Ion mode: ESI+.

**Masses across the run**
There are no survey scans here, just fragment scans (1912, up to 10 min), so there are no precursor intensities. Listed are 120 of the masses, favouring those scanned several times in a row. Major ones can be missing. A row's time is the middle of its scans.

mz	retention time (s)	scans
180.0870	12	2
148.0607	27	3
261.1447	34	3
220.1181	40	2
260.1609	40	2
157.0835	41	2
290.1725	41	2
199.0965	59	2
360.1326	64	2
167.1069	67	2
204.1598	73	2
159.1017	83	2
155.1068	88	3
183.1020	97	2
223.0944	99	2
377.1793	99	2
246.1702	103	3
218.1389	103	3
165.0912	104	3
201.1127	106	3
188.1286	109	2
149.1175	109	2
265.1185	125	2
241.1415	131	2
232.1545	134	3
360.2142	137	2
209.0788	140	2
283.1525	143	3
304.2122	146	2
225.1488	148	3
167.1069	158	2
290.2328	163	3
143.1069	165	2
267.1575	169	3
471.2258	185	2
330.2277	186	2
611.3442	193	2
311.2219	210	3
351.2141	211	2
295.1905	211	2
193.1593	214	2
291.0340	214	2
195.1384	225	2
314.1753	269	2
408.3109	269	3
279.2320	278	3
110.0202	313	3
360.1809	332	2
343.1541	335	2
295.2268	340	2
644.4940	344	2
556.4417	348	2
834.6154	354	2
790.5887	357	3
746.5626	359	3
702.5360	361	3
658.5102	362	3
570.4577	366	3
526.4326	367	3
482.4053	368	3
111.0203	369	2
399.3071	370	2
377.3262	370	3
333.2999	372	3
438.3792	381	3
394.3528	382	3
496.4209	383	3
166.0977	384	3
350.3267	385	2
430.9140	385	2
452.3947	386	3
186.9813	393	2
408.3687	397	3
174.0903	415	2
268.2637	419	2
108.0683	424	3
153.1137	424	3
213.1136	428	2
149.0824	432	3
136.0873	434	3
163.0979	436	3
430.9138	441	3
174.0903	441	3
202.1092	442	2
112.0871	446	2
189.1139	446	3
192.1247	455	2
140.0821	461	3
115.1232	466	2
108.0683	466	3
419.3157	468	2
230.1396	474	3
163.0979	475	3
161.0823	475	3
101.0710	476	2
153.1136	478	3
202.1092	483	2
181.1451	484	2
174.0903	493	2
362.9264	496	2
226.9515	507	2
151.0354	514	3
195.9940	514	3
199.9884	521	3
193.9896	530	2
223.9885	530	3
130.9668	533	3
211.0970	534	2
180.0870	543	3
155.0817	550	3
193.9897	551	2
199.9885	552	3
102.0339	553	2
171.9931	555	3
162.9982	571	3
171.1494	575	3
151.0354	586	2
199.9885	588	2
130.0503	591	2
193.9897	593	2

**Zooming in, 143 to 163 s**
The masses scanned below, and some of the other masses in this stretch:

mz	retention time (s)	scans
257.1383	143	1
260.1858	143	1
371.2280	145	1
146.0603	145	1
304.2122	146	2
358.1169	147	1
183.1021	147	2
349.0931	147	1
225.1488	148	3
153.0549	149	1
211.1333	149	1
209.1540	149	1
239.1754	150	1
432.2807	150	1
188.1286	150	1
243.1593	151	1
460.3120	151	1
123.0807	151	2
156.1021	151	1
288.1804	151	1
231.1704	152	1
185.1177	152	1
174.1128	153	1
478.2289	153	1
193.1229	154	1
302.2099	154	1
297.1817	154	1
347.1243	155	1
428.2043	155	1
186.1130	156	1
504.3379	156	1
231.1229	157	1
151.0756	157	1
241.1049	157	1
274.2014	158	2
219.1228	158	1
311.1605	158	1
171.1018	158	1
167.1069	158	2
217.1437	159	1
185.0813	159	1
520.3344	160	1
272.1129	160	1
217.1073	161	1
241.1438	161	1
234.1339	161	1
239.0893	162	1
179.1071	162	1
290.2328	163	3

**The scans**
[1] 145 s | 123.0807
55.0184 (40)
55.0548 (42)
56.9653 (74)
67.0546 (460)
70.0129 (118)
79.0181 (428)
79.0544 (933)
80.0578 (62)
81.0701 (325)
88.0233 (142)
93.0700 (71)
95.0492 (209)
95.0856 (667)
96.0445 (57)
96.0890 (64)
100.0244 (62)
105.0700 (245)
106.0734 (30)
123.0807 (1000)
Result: Ion formula C8H11O+; adduct and structure open. Confidence 1.00.
Fragment ions: 55.0184: C3H3O+ (loss of C5H8) | 55.0548: C4H7+ (loss of C4H4O) | 67.0546: C5H7+ (loss of C3H4O) | 79.0181: C5H3O+ (loss of C3H8) | 79.0544: C6H7+ (loss of C2H4O) | 81.0701: C6H9+ (loss of C2H2O) | 93.0700: C7H9+ (loss of CH2O) | 95.0492: C6H7O+ (loss of C2H4) | 95.0856: C7H11+ (loss of CO) | 105.0700: C8H9+ (loss of H2O) | 123.0807: C8H11O+ (precursor)

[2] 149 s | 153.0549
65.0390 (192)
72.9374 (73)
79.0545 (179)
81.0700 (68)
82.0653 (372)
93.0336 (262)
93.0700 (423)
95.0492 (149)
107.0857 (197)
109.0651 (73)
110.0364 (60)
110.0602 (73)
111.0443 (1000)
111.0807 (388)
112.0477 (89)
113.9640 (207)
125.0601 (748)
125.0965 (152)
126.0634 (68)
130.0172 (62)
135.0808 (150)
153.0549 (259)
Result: Ion formula C8H9O3+; adduct and structure open. Confidence 1.00.
Fragment ions: 65.0390: C5H5+ (loss of C3H4O3) | 79.0545: C6H7+ (loss of C2H2O3) | 81.0700: C6H9+ (loss of C2O3) | 93.0336: C6H5O+ (loss of C2H4O2) | 95.0492: C6H7O+ (loss of C2H2O2) | 109.0651: C7H9O+ (loss of CO2) | 111.0443: C6H7O2+ (loss of C2H2O) | 125.0601: C7H9O2+ (loss of CO) | 153.0549: C8H9O3+ (precursor)

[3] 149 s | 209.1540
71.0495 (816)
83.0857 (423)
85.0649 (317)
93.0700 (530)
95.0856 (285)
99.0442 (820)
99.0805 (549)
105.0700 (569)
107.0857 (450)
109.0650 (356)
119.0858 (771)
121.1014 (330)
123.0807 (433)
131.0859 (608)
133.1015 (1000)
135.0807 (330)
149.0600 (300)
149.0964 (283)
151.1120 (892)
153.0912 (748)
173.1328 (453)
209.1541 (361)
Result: Ion formula C13H21O2+; adduct and structure open. Confidence 1.00.
Fragment ions: 71.0495: C4H7O+ (loss of C9H14O) | 83.0857: C6H11+ (loss of C7H10O2) | 85.0649: C5H9O+ (loss of C8H12O) | 93.0700: C7H9+ (loss of C6H12O2) | 95.0856: C7H11+ (loss of C6H10O2) | 99.0442: C5H7O2+ (loss of C8H14) | 99.0805: C6H11O+ (loss of C7H10O) | 105.0700: C8H9+ (loss of C5H12O2) | 107.0857: C8H11+ (loss of C5H10O2) | 109.0650: C7H9O+ (loss of C6H12O) | 119.0858: C9H11+ (loss of C4H10O2) | 121.1014: C9H13+ (loss of C4H8O2) | 123.0807: C8H11O+ (loss of C5H10O) | 131.0859: C10H11+ | 133.1015: C10H13+ (loss of C3H8O2) | 135.0807: C9H11O+ (loss of C4H10O) | 149.0964: C10H13O+ (loss of C3H8O) | 151.1120: C10H15O+ (loss of C3H6O) | 153.0912: C9H13O2+ (loss of C4H8) | 173.1328: C13H17+ (loss of 2 H2O) | 209.1541: C13H21O2+ (precursor)

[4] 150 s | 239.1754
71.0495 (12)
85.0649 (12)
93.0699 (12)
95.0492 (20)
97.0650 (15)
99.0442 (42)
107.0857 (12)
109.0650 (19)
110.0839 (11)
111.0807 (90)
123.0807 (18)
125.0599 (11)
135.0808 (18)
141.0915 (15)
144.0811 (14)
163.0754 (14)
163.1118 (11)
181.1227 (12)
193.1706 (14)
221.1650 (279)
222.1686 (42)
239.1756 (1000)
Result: Likely formula C13H22N2O2 ([M+H]+, ion C13H23N2O2+). Confidence 0.73.
Fragment ions: 71.0495: C4H7O+ (loss of C9H16N2O) | 85.0649: C5H9O+ (loss of C8H14N2O) | 93.0699: C7H9+ (loss of C6H14N2O2) | 95.0492: C6H7O+ (loss of C7H16N2O) | 97.0650: C6H9O+ (loss of C7H14N2O) | 99.0442: C5H7O2+ (loss of C8H16N2) | 107.0857: C8H11+ (loss of C5H12N2O2) | 109.0650: C7H9O+ (loss of C6H14N2O) | 111.0807: C7H11O+ (loss of C6H12N2O) | 123.0807: C8H11O+ (loss of C5H12N2O) | 135.0808: C9H11O+ (loss of C4H12N2O) | 141.0915: C8H13O2+ (loss of C5H10N2) | 144.0811: C10H10N+ | 163.1118: C11H15O+ (loss of C2H8N2O) | 181.1227: C11H17O2+ (loss of C2H6N2) | 193.1706: C12H21N2+ (loss of CH2O2) | 221.1650: C13H21N2O+ (loss of H2O) | 239.1756: C13H23N2O2+ (precursor)

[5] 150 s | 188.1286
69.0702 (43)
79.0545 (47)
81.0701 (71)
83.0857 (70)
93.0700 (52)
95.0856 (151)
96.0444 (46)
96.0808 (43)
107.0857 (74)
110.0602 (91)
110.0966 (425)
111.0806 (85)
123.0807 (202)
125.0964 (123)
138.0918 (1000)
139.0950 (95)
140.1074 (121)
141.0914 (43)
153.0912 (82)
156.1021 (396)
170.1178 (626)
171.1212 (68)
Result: Likely formula C9H17NO3 ([M+H]+, ion C9H18NO3+). Confidence 0.76.
Fragment ions: 69.0702: C5H9+ (loss of C4H9NO3) | 79.0545: C6H7+ | 81.0701: C6H9+ (loss of C3H9NO3) | 83.0857: C6H11+ (loss of C3H7NO3) | 93.0700: C7H9+ | 95.0856: C7H11+ (loss of C2H7NO3) | 96.0444: C5H6NO+ | 96.0808: C6H10N+ (loss of C3H8O3) | 107.0857: C8H11+ | 110.0602: C6H8NO+ | 110.0966: C7H12N+ (loss of C2H6O3) | 111.0806: C7H11O+ (loss of C2H7NO2) | 123.0807: C8H11O+ | 125.0964: C8H13O+ (loss of CH5NO2) | 138.0918: C8H12NO+ | 140.1074: C8H14NO+ (loss of CH4O2) | 141.0914: C8H13O2+ (loss of CH5NO) | 153.0912: C9H13O2+ (loss of H2O + NH3) | 156.1021: C8H14NO2+ (loss of CH4O) | 170.1178: C9H16NO2+ (loss of H2O)

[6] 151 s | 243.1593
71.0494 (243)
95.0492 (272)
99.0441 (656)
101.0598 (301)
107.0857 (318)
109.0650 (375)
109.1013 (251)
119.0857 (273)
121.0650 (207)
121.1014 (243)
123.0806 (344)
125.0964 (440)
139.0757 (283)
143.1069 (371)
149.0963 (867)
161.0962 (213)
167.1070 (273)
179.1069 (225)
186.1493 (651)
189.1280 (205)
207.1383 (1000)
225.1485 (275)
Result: Level 4: C13H23O4+.
Fragment ions: 71.0494: C4H7O+ (loss of C9H16O3) | 95.0492: C6H7O+ (loss of C7H16O3) | 99.0441: C5H7O2+ (loss of C8H16O2) | 101.0598: C5H9O2+ (loss of C8H14O2) | 107.0857: C8H11+ (loss of C5H12O4) | 109.0650: C7H9O+ (loss of C6H14O3) | 109.1013: C8H13+ (loss of C5H10O4) | 119.0857: C9H11+ | 121.0650: C8H9O+ | 121.1014: C9H13+ (loss of C4H10O4) | 123.0806: C8H11O+ (loss of C5H12O3) | 125.0964: C8H13O+ (loss of C5H10O3) | 139.0757: C8H11O2+ (loss of C5H12O2) | 143.1069: C8H15O2+ (loss of C5H8O2) | 149.0963: C10H13O+ | 161.0962: C11H13O+ | 167.1070: C10H15O2+ (loss of C3H8O2) | 179.1069: C11H15O2+ | 189.1280: C13H17O+ (loss of 3 H2O) | 207.1383: C13H19O2+ (loss of 2 H2O) | 225.1485: C13H21O3+ (loss of H2O)

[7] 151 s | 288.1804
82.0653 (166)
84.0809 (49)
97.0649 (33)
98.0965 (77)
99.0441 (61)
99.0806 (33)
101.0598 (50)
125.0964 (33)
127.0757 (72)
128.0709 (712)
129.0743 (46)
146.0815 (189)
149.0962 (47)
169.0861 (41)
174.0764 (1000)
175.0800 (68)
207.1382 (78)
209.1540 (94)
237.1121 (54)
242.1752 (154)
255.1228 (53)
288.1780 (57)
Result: Likely formula C14H25NO5 ([M+H]+, ion C14H26NO5+). Confidence 0.94. Class: Carboxylic acids and derivatives.
Fragment ions: 82.0653: C5H8N+ | 84.0809: C5H10N+ | 98.0965: C6H12N+ (loss of C8H14O5) | 99.0441: C5H7O2+ (loss of C9H19NO3) | 101.0598: C5H9O2+ (loss of C9H17NO3) | 127.0757: C7H11O2+ (loss of C7H15NO3) | 128.0709: C6H10NO2+ (loss of C8H16O3) | 146.0815: C6H12NO3+ (loss of C8H14O2) | 149.0962: C10H13O+ | 169.0861: C9H13O3+ (loss of C5H13NO2) | 174.0764: C7H12NO4+ (loss of C7H14O) | 207.1382: C13H19O2+ | 209.1540: C13H21O2+ (loss of CH5NO3) | 242.1752: C13H24NO3+ (loss of CH2O2) | 288.1780: C14H26NO5+ (precursor)

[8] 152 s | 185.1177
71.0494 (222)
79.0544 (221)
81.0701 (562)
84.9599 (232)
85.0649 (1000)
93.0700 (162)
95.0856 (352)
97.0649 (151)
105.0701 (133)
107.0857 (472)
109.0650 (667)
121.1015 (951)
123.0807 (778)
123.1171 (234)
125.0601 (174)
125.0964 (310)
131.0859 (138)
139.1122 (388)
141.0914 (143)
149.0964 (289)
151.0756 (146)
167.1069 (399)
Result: Likely formula C10H16O3 ([M+H]+, ion C10H17O3+). Confidence 0.82.
Fragment ions: 71.0494: C4H7O+ (loss of C6H10O2) | 79.0544: C6H7+ (loss of C4H10O3) | 81.0701: C6H9+ (loss of C4H8O3) | 85.0649: C5H9O+ (loss of C5H8O2) | 93.0700: C7H9+ (loss of C3H8O3) | 95.0856: C7H11+ (loss of C3H6O3) | 97.0649: C6H9O+ (loss of C4H8O2) | 105.0701: C8H9+ | 107.0857: C8H11+ (loss of C2H6O3) | 109.0650: C7H9O+ (loss of C3H8O2) | 121.1015: C9H13+ (loss of CH2O2 + H2O) | 123.0807: C8H11O+ (loss of C2H6O2) | 123.1171: C9H15+ (loss of CH2O3) | 125.0601: C7H9O2+ (loss of C3H8O) | 125.0964: C8H13O+ (loss of C2H4O2) | 131.0859: C10H11+ (loss of 3 H2O) | 139.1122: C9H15O+ (loss of CH2O2) | 141.0914: C8H13O2+ (loss of C2H4O) | 149.0964: C10H13O+ (loss of 2 H2O) | 151.0756: C9H11O2+ | 167.1069: C10H15O2+ (loss of H2O)

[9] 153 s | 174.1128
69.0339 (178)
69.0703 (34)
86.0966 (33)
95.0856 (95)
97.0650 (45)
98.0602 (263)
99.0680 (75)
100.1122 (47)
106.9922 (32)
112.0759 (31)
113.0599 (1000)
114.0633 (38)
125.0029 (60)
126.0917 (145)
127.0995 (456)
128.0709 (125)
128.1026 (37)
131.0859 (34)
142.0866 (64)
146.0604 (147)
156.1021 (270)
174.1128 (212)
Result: Tentative composition C8H16NO3+. Confidence 0.85.
Fragment ions: 69.0339: C4H5O+ (loss of C4H11NO2) | 95.0856: C7H11+ (loss of CH5NO3) | 97.0650: C6H9O+ (loss of C2H7NO2) | 98.0602: C5H8NO+ (loss of C3H8O2) | 100.1122: C6H14N+ (loss of C2H2O3) | 113.0599: C6H9O2+ (loss of C2H7NO) | 126.0917: C7H12NO+ (loss of CH4O2) | 128.0709: C6H10NO2+ (loss of C2H6O) | 142.0866: C7H12NO2+ (loss of CH4O) | 156.1021: C8H14NO2+ (loss of H2O) | 174.1128: C8H16NO3+ (precursor)

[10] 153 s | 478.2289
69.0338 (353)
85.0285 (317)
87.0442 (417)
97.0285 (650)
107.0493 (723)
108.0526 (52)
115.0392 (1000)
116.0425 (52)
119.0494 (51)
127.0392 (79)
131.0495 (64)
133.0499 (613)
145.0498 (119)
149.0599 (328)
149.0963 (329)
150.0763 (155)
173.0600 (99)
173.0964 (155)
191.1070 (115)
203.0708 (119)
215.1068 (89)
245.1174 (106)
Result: Level 2: C21H32O11 | [M+NH4]+ | CC(CCc1ccc(O)cc1)OC1OC(COC2OCC(O)(CO)C2O)C(O)C(O)C1O Stereochemistry is not determined.
Fragment ions: 69.0338: C4H5O+ | 85.0285: C4H5O2+ | 87.0442: C4H7O2+ | 97.0285: C5H5O2+ | 107.0493: C7H7O+ | 115.0392: C5H7O3+ | 119.0494: C8H7O+ | 127.0392: C6H7O3+ | 131.0495: C9H7O+ | 133.0499: C5H9O4+ | 145.0498: C6H9O4+ | 149.0599: C9H9O2+ | 149.0963: C10H13O+ | 150.0763: C5H12NO4+ | 173.0600: C11H9O2+ | 173.0964: C12H13O+ | 191.1070: C12H15O2+ | 203.0708: C12H11O3+ | 215.1068: C14H15O2+ | 245.1174: C15H17O3+

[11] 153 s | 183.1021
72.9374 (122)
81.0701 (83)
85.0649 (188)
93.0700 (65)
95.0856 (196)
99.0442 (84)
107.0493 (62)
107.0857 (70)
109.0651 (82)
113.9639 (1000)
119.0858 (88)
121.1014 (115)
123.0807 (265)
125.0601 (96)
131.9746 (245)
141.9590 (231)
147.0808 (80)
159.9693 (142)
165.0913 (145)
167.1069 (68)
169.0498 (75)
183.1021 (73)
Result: Likely formula C10H14O3 ([M+H]+, ion C10H15O3+). Some main peaks are unassigned, so the spectrum may be mixed.

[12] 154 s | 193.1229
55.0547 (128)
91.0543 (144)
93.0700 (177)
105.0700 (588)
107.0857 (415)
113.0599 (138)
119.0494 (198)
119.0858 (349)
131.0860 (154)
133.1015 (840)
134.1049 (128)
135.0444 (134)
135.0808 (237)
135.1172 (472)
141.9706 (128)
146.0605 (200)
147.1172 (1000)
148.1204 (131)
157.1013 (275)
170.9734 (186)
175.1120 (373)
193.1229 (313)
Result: Ion formula C12H17O2+; adduct and structure open. Confidence 1.00.
Fragment ions: 55.0547: C4H7+ (loss of C8H10O2) | 91.0543: C7H7+ (loss of C5H10O2) | 93.0700: C7H9+ (loss of C5H8O2) | 105.0700: C8H9+ (loss of C4H8O2) | 107.0857: C8H11+ (loss of C4H6O2) | 113.0599: C6H9O2+ (loss of C6H8) | 119.0494: C8H7O+ (loss of C4H10O) | 119.0858: C9H11+ (loss of C3H6O2) | 131.0860: C10H11+ (loss of C2H6O2) | 133.1015: C10H13+ (loss of C2H4O2) | 135.0444: C8H7O2+ (loss of C4H10) | 135.0808: C9H11O+ (loss of C3H6O) | 135.1172: C10H15+ (loss of C2H2O2) | 147.1172: C11H15+ (loss of CH2O2) | 157.1013: C12H13+ (loss of 2 H2O) | 175.1120: C12H15O+ (loss of H2O) | 193.1229: C12H17O2+ (precursor)

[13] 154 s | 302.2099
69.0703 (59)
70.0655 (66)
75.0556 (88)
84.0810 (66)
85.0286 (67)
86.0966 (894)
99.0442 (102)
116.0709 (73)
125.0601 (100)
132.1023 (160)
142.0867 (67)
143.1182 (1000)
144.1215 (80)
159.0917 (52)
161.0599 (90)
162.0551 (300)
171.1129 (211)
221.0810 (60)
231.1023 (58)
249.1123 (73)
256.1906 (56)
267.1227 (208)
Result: Tentative composition C14H28N3O4+. Confidence 0.69.
Fragment ions: 69.0703: C5H9+ | 70.0655: C4H8N+ | 75.0556: C2H7N2O+ | 84.0810: C5H10N+ | 85.0286: C4H5O2+ | 86.0966: C5H12N+ | 99.0442: C5H7O2+ | 116.0709: C5H10NO2+ (loss of C9H18N2O2) | 125.0601: C7H9O2+ (loss of C7H19N3O2) | 132.1023: C6H14NO2+ (loss of C8H14N2O2) | 142.0867: C7H12NO2+ (loss of C7H16N2O2) | 143.1182: C7H15N2O+ (loss of C7H13NO3) | 159.0917: C10H11N2+ | 161.0599: C10H9O2+ | 162.0551: C9H8NO2+ | 171.1129: C8H15N2O2+ (loss of C6H13NO2)

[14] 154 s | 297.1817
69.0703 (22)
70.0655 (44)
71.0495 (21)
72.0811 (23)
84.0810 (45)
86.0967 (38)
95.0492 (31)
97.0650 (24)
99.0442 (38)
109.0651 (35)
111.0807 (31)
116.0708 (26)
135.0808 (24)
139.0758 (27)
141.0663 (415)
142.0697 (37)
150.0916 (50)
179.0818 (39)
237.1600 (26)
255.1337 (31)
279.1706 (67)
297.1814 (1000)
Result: Likely formula C15H24N2O4 ([M+H]+, ion C15H25N2O4+). This scan alone may not settle the call. Confidence 0.76.
Fragment ions: 69.0703: C5H9+ | 70.0655: C4H8N+ | 71.0495: C4H7O+ | 72.0811: C4H10N+ | 84.0810: C5H10N+ | 86.0967: C5H12N+ | 95.0492: C6H7O+ | 97.0650: C6H9O+ | 99.0442: C5H7O2+ (loss of C10H18N2O2) | 109.0651: C7H9O+ (loss of C8H16N2O3) | 111.0807: C7H11O+ (loss of C8H14N2O3) | 116.0708: C5H10NO2+ (loss of C10H15NO2) | 135.0808: C9H11O+ (loss of C6H14N2O3) | 139.0758: C8H11O2+ (loss of C7H14N2O2) | 141.0663: C6H9N2O2+ (loss of C9H16O2) | 150.0916: C9H12NO+ (loss of C6H13NO3) | 179.0818: C9H11N2O2+ (loss of C6H14O2) | 237.1600: C13H21N2O2+ (loss of C2H4O2) | 255.1337: C12H19N2O4+ (loss of C3H6) | 279.1706: C15H23N2O3+ (loss of H2O) | 297.1814: C15H25N2O4+ (precursor)

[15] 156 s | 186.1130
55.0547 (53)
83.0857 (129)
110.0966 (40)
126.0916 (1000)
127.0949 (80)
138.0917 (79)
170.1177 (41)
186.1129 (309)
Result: Ion formula C9H16NO3+; adduct and structure open. Confidence 0.99.
Fragment ions: 55.0547: C4H7+ (loss of C5H9NO3) | 83.0857: C6H11+ (loss of C3H5NO3) | 126.0916: C7H12NO+ (loss of C2H4O2) | 138.0917: C8H12NO+ (loss of CH4O2) | 186.1129: C9H16NO3+ (precursor)

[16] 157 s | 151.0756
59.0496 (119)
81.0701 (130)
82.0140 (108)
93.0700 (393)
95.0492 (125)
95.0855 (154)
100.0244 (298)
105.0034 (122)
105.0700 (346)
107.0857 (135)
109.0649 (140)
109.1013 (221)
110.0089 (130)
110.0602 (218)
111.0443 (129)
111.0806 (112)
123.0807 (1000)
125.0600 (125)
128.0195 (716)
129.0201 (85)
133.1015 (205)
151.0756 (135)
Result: Ion formula C9H11O2+; adduct and structure open. Possibly formed in the source. Confidence 1.00.
Fragment ions: 59.0496: C3H7O+ (loss of C6H4O) | 81.0701: C6H9+ (loss of C3H2O2) | 93.0700: C7H9+ (loss of C2H2O2) | 95.0492: C6H7O+ (loss of C3H4O) | 95.0855: C7H11+ (loss of C2O2) | 105.0700: C8H9+ (loss of CH2O2) | 107.0857: C8H11+ (loss of CO2) | 109.0649: C7H9O+ (loss of C2H2O) | 111.0443: C6H7O2+ (loss of C3H4) | 123.0807: C8H11O+ (loss of CO) | 125.0600: C7H9O2+ (loss of C2H2) | 151.0756: C9H11O2+ (precursor)

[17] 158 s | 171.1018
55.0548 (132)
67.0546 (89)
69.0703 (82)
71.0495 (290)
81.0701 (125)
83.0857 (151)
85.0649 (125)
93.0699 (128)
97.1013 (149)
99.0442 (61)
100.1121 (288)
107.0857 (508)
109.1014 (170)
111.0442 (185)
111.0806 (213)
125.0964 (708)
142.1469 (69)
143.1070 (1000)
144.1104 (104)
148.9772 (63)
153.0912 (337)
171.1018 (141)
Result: Ion formula C9H15O3+; adduct and structure open. Confidence 1.00.
Fragment ions: 55.0548: C4H7+ (loss of C5H8O3) | 67.0546: C5H7+ (loss of C4H8O3) | 69.0703: C5H9+ (loss of C4H6O3) | 71.0495: C4H7O+ (loss of C5H8O2) | 81.0701: C6H9+ (loss of C3H6O3) | 83.0857: C6H11+ (loss of C3H4O3) | 85.0649: C5H9O+ (loss of C4H6O2) | 93.0699: C7H9+ (loss of C2H6O3) | 97.1013: C7H13+ (loss of C2H2O3) | 99.0442: C5H7O2+ (loss of C4H8O) | 107.0857: C8H11+ (loss of CH2O2 + H2O) | 109.1014: C8H13+ (loss of CH2O3) | 111.0442: C6H7O2+ (loss of C3H8O) | 111.0806: C7H11O+ (loss of C2H4O2) | 125.0964: C8H13O+ (loss of CH2O2) | 143.1070: C8H15O2+ (loss of CO) | 153.0912: C9H13O2+ (loss of H2O) | 171.1018: C9H15O3+ (precursor)

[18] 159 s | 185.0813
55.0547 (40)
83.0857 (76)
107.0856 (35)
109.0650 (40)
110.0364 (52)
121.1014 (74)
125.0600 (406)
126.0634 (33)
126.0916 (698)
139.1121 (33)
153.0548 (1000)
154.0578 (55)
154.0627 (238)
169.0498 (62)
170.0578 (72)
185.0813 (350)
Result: Likely formula C9H12O4 ([M+H]+, ion C9H13O4+). Confidence 0.99.
Candidates for C9H12O4 [M+H]+, with the chance of each: 2,4,5-trimethoxyphenol, COc1cc(OC)c(OC)cc1O 20% | 3,4,5-Trimethoxyphenol, COc1cc(O)cc(OC)c1OC 8% | something else 72%
Fragment ions: 83.0857: C6H11+ (loss of C3H2O4) | 125.0600: C7H9O2+ (loss of C2H4O2) | 153.0548: C8H9O3+ (loss of CH4O) | 154.0627: C8H10O3+• | 169.0498: C8H9O4+ (loss of CH4) | 185.0813: C9H13O4+ (precursor)

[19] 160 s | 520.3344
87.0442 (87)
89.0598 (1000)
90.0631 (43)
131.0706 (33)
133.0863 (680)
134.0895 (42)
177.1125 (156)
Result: [M+NH4]+ of undecaethylene glycol (C22H46O12); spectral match. OCCOCCOCCOCCOCCOCCOCCOCCOCCOCCOCCO. Class: Organooxygen compounds.
Fragment ions: 87.0442: C4H7O2+ | 89.0598: C4H9O2+ from *CCOCCO | 131.0706: C6H11O3+ | 133.0863: C6H13O3+ from *CCOCCOCCO | 177.1125: C8H17O4+ from *CCOCCOCCOCCO

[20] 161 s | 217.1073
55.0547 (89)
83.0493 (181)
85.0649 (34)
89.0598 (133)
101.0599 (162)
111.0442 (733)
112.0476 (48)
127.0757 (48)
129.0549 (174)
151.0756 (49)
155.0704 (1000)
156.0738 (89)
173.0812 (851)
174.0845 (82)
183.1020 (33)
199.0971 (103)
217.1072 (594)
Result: Ion formula C10H17O5+; adduct and structure open. Confidence 0.99.
Fragment ions: 55.0547: C4H7+ (loss of C6H10O5) | 83.0493: C5H7O+ (loss of C5H10O4) | 89.0598: C4H9O2+ (loss of C6H8O3) | 101.0599: C5H9O2+ (loss of C5H8O3) | 111.0442: C6H7O2+ (loss of C4H10O3) | 127.0757: C7H11O2+ (loss of C3H6O3) | 129.0549: C6H9O3+ (loss of C4H8O2) | 151.0756: C9H11O2+ | 155.0704: C8H11O3+ (loss of C2H6O2) | 173.0812: C8H13O4+ (loss of C2H4O) | 199.0971: C10H15O4+ (loss of H2O) | 217.1072: C10H17O5+ (precursor)

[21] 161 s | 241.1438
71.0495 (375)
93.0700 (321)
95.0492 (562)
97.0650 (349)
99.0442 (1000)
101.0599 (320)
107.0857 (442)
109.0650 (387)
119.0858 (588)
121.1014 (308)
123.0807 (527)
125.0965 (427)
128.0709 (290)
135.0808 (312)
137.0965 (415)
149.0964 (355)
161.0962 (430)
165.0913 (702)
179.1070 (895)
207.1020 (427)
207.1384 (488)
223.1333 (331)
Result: Tentative composition C13H21O4+. Confidence 0.78.
Fragment ions: 71.0495: C4H7O+ (loss of C9H14O3) | 93.0700: C7H9+ (loss of C6H12O4) | 95.0492: C6H7O+ (loss of C7H14O3) | 97.0650: C6H9O+ (loss of C7H12O3) | 99.0442: C5H7O2+ (loss of C8H14O2) | 101.0599: C5H9O2+ (loss of C8H12O2) | 107.0857: C8H11+ (loss of C5H10O4) | 109.0650: C7H9O+ (loss of C6H12O3) | 119.0858: C9H11+ (loss of C4H10O4) | 121.1014: C9H13+ (loss of C4H8O4) | 123.0807: C8H11O+ (loss of C5H10O3) | 125.0965: C8H13O+ (loss of C5H8O3) | 135.0808: C9H11O+ (loss of C4H10O3) | 137.0965: C9H13O+ (loss of C4H8O3) | 149.0964: C10H13O+ (loss of C3H8O3) | 161.0962: C11H13O+ | 165.0913: C10H13O2+ (loss of C3H8O2) | 179.1070: C11H15O2+ (loss of C2H6O2) | 207.1020: C12H15O3+ | 223.1333: C13H19O3+ (loss of H2O)

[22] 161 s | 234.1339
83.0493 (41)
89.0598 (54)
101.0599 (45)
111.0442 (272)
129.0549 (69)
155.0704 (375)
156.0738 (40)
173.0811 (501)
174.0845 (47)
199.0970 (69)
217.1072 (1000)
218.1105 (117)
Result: Ion formula C10H20NO5+; adduct and structure open. Confidence 1.00.
Fragment ions: 83.0493: C5H7O+ (loss of C5H13NO4) | 89.0598: C4H9O2+ (loss of C6H11NO3) | 101.0599: C5H9O2+ (loss of C5H11NO3) | 111.0442: C6H7O2+ | 129.0549: C6H9O3+ (loss of C4H11NO2) | 155.0704: C8H11O3+ | 173.0811: C8H13O4+ (loss of C2H7NO) | 199.0970: C10H15O4+ (loss of H2O + NH3) | 217.1072: C10H17O5+ (loss of NH3)

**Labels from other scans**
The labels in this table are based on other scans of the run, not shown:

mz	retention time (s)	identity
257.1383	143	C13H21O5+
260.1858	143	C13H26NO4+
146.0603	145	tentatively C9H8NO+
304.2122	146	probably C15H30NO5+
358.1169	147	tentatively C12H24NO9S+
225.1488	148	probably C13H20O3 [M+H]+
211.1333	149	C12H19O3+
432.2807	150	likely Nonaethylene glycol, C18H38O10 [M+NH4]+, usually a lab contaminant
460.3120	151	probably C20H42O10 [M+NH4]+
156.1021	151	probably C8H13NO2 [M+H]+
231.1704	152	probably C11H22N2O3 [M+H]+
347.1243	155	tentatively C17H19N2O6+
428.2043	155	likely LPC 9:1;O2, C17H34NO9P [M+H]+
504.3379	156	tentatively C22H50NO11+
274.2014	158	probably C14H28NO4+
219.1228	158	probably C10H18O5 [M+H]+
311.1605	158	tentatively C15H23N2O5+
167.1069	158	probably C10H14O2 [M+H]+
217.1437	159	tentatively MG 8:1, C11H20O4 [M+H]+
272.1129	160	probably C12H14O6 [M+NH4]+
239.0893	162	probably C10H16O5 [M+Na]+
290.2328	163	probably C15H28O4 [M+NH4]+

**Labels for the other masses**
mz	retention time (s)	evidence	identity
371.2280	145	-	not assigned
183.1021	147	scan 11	probably C10H14O3 [M+H]+ (the spectrum may be mixed)
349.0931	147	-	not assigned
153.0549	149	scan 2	C8H9O3+
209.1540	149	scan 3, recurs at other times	C13H21O2+ (perhaps background, or a peak's tail)
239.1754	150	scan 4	probably C13H22N2O2 [M+H]+
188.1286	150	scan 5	probably C9H17NO3 [M+H]+
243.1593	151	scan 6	C13H23O4+
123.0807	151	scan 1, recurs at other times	C8H11O+ (perhaps background, or a peak's tail)
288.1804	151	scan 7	probably C14H25NO5 [M+H]+
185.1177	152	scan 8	probably C10H16O3 [M+H]+
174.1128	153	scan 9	tentatively C8H16NO3+
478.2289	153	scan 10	putatively CC(CCc1ccc(O)cc1)OC1OC(COC2OCC(O)(CO)C2O)C(O)C(O)C1O or an isomer, C21H32O11 [M+NH4]+
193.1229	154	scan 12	C12H17O2+
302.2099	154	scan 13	tentatively C14H28N3O4+
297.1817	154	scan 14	probably C15H24N2O4 [M+H]+
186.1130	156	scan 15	C9H16NO3+
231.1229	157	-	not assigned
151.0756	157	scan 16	C9H11O2+
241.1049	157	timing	probably [M+Na]+ of the molecule that gives 219.1228 (C10H18O5)
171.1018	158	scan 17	C9H15O3+
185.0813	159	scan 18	probably C9H12O4 [M+H]+
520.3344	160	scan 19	putatively undecaethylene glycol, C22H46O12 [M+NH4]+, usually a lab contaminant
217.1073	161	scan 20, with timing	probably [M+H]+ of the molecule that gives 239.0893 (C10H16O5)
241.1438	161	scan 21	tentatively C13H21O4+
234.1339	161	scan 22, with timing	probably [M+NH4]+ of the molecule that gives 239.0893 (C10H16O5)
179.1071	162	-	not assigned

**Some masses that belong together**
- At 158 s, 2 masses probably come from one molecule, C10H18O5: 219.1228 [M+H]+ and 241.1049 [M+Na]+.
- At 162 s, 3 masses probably come from one molecule, C10H16O5: 239.0893 [M+Na]+, 217.1073 [M+H]+ and 234.1339 [M+NH4]+.